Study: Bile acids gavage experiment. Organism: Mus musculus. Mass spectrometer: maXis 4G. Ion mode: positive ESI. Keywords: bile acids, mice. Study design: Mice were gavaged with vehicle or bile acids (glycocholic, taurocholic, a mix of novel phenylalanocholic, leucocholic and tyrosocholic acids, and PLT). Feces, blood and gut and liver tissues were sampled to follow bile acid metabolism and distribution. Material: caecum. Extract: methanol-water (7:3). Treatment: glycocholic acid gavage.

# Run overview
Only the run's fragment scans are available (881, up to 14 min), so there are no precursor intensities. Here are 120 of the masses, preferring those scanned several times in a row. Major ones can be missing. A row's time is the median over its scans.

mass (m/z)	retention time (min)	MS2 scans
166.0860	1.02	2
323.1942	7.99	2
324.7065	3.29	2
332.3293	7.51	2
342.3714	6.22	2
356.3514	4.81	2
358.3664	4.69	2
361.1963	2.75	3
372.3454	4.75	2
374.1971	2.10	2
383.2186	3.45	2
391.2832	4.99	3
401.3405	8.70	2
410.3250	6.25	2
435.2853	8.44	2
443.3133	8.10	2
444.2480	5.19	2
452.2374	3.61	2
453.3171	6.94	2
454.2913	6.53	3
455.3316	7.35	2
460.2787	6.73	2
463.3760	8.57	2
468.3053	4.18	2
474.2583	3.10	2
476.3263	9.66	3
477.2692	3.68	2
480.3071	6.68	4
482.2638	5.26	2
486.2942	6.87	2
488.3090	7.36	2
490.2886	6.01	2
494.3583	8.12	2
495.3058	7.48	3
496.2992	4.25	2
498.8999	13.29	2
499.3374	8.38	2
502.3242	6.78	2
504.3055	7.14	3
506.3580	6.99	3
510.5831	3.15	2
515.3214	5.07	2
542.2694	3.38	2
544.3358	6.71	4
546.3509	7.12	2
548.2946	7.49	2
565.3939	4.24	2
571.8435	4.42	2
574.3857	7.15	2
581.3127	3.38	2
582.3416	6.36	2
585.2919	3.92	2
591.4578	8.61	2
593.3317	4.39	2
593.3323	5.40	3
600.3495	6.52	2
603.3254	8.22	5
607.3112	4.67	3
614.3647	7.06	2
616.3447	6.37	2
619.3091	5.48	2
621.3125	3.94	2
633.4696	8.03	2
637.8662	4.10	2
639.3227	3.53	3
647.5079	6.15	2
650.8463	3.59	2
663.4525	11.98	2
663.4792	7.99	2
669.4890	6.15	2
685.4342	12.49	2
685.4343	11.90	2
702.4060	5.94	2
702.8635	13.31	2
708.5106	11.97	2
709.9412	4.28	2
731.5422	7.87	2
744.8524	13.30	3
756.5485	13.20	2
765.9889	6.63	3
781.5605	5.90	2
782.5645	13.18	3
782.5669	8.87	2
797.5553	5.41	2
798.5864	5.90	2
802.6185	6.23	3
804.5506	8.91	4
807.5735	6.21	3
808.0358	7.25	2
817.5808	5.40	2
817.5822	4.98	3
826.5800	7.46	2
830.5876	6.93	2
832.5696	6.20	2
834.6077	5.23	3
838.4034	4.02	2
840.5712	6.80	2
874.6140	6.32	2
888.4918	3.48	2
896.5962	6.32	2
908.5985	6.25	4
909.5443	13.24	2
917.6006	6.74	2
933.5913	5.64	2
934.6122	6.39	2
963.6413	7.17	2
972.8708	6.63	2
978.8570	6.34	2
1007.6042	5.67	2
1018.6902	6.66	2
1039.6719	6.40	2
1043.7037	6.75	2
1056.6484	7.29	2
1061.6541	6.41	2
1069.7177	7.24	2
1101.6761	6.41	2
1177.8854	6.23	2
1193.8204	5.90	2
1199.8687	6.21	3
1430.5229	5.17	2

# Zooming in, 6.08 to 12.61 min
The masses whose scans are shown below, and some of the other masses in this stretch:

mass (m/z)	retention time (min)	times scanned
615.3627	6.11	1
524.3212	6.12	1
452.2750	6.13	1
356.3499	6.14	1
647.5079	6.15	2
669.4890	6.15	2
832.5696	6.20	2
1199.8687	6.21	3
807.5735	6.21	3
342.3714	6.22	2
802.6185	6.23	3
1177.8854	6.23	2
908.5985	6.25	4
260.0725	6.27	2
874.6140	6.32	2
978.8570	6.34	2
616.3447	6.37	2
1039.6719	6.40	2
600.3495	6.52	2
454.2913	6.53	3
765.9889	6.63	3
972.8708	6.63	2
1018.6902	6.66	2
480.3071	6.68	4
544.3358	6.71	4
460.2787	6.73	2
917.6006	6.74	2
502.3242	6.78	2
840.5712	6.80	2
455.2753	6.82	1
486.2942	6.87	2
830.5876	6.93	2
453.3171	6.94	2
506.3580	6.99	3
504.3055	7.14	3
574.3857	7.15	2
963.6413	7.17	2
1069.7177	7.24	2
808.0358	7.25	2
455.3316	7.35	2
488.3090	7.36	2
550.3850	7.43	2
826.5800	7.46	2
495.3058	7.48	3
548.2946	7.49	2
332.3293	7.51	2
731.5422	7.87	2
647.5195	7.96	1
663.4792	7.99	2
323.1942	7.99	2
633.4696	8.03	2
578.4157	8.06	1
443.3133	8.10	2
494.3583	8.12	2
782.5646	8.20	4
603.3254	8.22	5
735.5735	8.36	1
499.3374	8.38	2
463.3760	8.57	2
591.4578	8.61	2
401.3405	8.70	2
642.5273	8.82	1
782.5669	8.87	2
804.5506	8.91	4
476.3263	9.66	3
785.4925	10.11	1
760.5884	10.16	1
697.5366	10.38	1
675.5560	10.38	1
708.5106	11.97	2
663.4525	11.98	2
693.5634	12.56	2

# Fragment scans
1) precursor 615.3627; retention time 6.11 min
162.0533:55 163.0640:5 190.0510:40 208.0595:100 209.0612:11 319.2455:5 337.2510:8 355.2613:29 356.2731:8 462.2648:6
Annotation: Tentative composition C34H51N2O8+. Estimated probability 0.65.
Assigned peaks:
190.0510 C10H8NO3+
208.0595 C10H10NO4+
355.2613 C19H35N2O4+

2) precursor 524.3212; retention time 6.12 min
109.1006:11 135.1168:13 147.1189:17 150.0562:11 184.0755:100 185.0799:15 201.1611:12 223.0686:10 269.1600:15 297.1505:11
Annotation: Small ions: 135.1168 C10H15+.

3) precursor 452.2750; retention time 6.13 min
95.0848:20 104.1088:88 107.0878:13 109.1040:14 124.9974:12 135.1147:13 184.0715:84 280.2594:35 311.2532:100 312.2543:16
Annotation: The ion is C21H43NO7P+. This scan alone may not settle the call.

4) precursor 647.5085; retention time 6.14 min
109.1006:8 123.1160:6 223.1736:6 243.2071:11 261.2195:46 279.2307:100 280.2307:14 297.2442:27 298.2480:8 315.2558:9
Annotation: Tentative composition C36H71O9+. This scan alone may not settle the call. Estimated probability 0.85.
Structure candidates for C36H70O9 [M+H]+, most likely first:
O=C(O)CCCCCCCC(O)C(O)CCCCCCCCOC(=O)CCCCCCCC(O)C(O)CCCCCCCCO, p=0.15
other, p=0.85
Assigned peaks:
109.1006 C8H13+
123.1160 C9H15+
279.2307 C18H31O2+
297.2442 C18H33O3+

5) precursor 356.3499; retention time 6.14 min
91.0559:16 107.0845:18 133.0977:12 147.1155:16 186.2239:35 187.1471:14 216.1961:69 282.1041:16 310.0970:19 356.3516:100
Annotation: Tentative composition C22H46NO2+. This scan alone may not settle the call.

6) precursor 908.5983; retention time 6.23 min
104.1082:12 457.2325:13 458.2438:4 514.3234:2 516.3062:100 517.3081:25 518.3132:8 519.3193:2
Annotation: Tentative composition C50H87NO11P+. This scan alone may not settle the call. Estimated probability 0.68.
Assigned peaks:
104.1082 C5H14NO+

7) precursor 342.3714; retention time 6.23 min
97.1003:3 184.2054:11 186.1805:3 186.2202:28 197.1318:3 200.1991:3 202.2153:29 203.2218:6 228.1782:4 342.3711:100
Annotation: The ion is C22H48NO+. This scan alone may not settle the call.

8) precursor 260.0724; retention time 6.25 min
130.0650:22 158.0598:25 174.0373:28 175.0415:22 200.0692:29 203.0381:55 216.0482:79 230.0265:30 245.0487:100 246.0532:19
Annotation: Likely formula C14H13NO2S ([M+H]+, ion C14H14NO2S+).

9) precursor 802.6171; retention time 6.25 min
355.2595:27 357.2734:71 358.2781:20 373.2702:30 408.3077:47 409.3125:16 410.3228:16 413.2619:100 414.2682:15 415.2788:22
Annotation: The ion is C48H84NO8+. This ion alone may not settle the call. Some main peaks are unassigned, so the spectrum may be mixed.

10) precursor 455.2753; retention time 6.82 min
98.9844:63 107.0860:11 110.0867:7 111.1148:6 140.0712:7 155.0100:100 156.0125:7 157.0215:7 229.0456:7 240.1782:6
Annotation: Tentatively the lipid LPG O-15:1 (C21H43O8P, [M+H]+). This scan alone may not settle the call. Estimated probability 0.59.
Assigned peaks:
98.9844 H4O4P+
107.0860 C8H11+
155.0100 C3H8O5P+

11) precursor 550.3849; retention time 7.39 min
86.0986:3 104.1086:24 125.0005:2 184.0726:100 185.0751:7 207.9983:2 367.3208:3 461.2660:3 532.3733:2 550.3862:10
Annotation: Lipid: LPC 20:1 (C28H56NO7P, [M+H]+). The chain is known only by its carbons and double bonds.
Assigned peaks:
184.0726 C5H15NO4P+
550.3862 C28H57NO7P+ (precursor)

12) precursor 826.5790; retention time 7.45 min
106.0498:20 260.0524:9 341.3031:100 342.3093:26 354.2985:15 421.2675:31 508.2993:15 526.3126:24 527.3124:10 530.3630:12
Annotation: Small ions: 106.0498 C3H8NO3+.

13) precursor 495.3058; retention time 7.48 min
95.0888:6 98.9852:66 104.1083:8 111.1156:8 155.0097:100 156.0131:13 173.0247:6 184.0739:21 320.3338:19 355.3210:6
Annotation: Tentative composition C24H48O8P+. This scan alone may not settle the call. Estimated probability 0.69.
Assigned peaks:
98.9852 H4O4P+
155.0097 C3H8O5P+
355.3210 C22H43O3+ (C2H5O5P lost)

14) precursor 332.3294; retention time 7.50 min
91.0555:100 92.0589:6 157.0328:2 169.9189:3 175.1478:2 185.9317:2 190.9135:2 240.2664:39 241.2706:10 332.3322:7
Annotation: The ion is C23H42N+. This scan alone may not settle the call. Estimated probability 0.98.
Assigned peaks:
91.0555 C7H7+
332.3322 C23H42N+ (precursor)

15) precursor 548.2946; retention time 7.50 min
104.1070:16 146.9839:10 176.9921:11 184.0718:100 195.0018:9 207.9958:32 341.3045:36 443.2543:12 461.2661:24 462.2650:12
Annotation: Tentative composition C24H48NNaO9P+. Estimated probability 0.58.
Assigned peaks:
104.1070 C5H14NO+
146.9839 C4H4O4P+
176.9921 C3H7NaO5P+
341.3045 C21H41O3+

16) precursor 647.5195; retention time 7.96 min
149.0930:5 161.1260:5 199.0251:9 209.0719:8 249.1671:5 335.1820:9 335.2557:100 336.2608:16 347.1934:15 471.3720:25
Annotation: Tentative composition C38H72NaO6+. Estimated probability 0.52.
Assigned peaks:
149.0930 C8H14NaO+
335.2557 C19H36NaO3+
471.3720 C27H51O6+ (C11H21Na lost)

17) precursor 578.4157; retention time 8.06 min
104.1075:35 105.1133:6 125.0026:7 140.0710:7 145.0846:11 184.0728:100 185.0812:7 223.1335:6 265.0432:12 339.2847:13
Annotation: LPC 22:1, C30H60NO7P, [M+H]+; lysophosphatidylcholine by its class-specific fragments.
Assigned peaks:
104.1075 C5H14NO+
140.0710 C7H10NO2+
184.0728 C5H15NO4P+
185.0812 C9H13O4+
223.1335 C13H19O3+

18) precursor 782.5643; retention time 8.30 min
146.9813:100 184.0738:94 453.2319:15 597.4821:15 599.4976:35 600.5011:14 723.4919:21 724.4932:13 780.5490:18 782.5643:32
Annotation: The ion is C42H82NNaO8P+. Estimated probability 1.00.
Assigned peaks:
146.9813 C2H5NaO4P+
723.4919 C39H73NaO8P+ (C3H9N lost)
724.4932 C38H72NNaO8P+ (C4H10 lost)
782.5643 C42H82NNaO8P+ (precursor)

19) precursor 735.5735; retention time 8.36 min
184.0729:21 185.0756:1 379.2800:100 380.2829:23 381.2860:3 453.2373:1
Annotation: The ion is C42H80NaO8+. Estimated probability 0.95. Likely class: Glycerolipids.
Assigned peaks:
379.2800 C21H40NaO4+

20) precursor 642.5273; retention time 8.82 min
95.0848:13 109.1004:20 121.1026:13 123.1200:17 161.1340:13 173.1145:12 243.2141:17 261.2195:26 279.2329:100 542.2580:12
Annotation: Likely formula C37H68O7 ([M+NH4]+, ion C37H72NO7+). Estimated probability 0.76.
Structure candidates for C37H68O7 [M+NH4]+, most likely first:
Rollinecin a, CCCCCCCCCCCCC(O)C1CCC(C(O)CCC(O)CCCCCCCCCC(O)CC2=CC(C)OC2=O)O1, p=0.06
Squamoxinone, CCCCCCCCCCCCC(O)C1CCC(C(O)CCCCCC(O)CCCCCCC2CC(CC(C)=O)C(=O)O2)O1, p=0.06
Annomontacin, CCCCCCCCCCCCC(O)C1CCC(C(O)CCCCCCC(O)CCCCCC(O)CC2=CC(C)OC2=O)O1, p=0.06
goniotetracin, CCCCCCCCCCCCCCCCC(O)C1CCC(C(O)CCC(O)CCCCCC(O)CC2=CC(C)OC2=O)O1, p=0.04
xylomaticin, CCCCCCCCCCCCCCC(O)C1CCC(C(O)CCCCC(O)CCCCCC(O)CC2=CC(C)OC2=O)O1, p=0.04
other, p=0.74
Assigned peaks:
95.0848 C7H11+
109.1004 C8H13+
279.2329 C18H31O2+

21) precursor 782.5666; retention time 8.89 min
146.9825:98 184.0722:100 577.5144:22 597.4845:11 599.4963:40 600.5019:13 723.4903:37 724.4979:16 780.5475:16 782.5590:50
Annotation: The ion is C42H82NNaO8P+. Estimated probability 1.00. Likely class: Glycerophospholipids.
Assigned peaks:
146.9825 C2H5NaO4P+
723.4903 C39H73NaO8P+ (C3H9N lost)
782.5590 C42H82NNaO8P+ (precursor)

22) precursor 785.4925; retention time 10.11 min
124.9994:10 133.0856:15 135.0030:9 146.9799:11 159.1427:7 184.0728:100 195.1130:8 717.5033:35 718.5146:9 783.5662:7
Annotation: Unassigned.

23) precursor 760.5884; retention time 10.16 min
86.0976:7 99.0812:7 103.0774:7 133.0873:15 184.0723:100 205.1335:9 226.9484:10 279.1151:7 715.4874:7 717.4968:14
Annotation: Small ions: 99.0812 C6H11O+, 86.0976 C5H12N+.

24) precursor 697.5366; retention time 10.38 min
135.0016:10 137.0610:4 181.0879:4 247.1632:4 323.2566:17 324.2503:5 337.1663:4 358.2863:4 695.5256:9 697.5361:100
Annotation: Small ions: 137.0610 C8H9O2+.

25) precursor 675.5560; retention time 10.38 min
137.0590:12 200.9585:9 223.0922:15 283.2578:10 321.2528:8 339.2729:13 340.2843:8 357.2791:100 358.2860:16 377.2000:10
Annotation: Tentative composition C42H75O6+. This spectrum alone may not be enough to confirm it. Estimated probability 0.58.
Assigned peaks:
137.0590 C8H9O2+
357.2791 C24H37O2+
358.2860 C24H38O2+•

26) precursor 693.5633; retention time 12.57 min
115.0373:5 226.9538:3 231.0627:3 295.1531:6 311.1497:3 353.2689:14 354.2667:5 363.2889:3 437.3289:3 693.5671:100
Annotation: No annotation.

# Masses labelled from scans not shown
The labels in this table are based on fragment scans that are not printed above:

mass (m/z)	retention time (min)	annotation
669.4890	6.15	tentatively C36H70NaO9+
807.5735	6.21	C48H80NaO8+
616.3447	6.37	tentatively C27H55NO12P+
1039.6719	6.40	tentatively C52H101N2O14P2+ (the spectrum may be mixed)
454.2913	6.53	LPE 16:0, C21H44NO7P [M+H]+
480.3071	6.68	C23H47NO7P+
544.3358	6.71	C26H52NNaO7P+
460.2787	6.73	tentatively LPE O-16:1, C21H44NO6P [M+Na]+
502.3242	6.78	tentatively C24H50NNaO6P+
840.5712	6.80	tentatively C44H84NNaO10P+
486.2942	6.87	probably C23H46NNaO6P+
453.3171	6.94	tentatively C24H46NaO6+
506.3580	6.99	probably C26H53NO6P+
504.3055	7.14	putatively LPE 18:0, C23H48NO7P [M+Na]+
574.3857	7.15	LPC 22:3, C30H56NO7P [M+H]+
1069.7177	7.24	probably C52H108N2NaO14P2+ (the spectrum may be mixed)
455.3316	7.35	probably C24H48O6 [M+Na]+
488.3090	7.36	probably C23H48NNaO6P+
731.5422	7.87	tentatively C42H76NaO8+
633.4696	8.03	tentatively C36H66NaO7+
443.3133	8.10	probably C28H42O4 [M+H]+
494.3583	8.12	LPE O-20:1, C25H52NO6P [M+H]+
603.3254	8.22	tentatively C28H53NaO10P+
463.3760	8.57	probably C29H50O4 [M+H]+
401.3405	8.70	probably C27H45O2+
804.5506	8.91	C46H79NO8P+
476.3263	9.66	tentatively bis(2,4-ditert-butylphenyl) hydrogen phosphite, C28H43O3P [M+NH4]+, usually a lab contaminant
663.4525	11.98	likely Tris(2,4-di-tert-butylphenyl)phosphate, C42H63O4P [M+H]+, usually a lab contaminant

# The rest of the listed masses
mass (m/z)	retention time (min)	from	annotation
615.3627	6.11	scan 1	tentatively C34H51N2O8+
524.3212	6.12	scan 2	unlabelled
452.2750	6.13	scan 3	probably C21H43NO7P+
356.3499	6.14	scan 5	tentatively C22H46NO2+
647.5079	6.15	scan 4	tentatively C36H71O9+
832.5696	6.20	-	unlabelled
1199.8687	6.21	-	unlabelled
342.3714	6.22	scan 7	probably C22H48NO+
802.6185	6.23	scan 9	probably C48H84NO8+ (the spectrum may be mixed)
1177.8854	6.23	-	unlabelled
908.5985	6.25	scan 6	tentatively C50H87NO11P+
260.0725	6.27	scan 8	probably C14H13NO2S [M+H]+
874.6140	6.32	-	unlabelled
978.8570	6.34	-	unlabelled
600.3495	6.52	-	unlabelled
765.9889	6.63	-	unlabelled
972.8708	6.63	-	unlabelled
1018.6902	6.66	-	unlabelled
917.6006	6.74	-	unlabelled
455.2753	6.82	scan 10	tentatively LPG O-15:1, C21H43O8P [M+H]+
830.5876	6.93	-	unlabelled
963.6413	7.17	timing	probably [2M+H]+ of the molecule that gives 504.3055 (putatively LPE 18:0)
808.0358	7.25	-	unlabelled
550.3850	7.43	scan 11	LPC 20:1, C28H56NO7P [M+H]+
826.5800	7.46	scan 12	unlabelled
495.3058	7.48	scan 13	tentatively C24H48O8P+
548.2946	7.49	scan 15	tentatively C24H48NNaO9P+
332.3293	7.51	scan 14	probably C23H42N+
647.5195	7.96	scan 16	tentatively C38H72NaO6+
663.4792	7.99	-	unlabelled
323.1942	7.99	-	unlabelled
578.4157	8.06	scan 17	LPC 22:1, C30H60NO7P [M+H]+
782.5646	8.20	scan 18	C42H82NNaO8P+
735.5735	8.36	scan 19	C42H80NaO8+
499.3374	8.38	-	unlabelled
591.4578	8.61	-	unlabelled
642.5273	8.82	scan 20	probably C37H68O7 [M+NH4]+
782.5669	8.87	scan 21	C42H82NNaO8P+
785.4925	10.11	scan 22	unlabelled
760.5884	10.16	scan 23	unlabelled
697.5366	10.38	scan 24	unlabelled
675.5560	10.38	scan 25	tentatively C42H75O6+
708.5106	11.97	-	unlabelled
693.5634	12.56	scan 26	unlabelled

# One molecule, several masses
- At 7.14 min, 2 masses probably come from one molecule, putatively LPE 18:0 (C23H48NO7P): 504.3055 [M+Na]+ and 963.6413 [2M+H]+.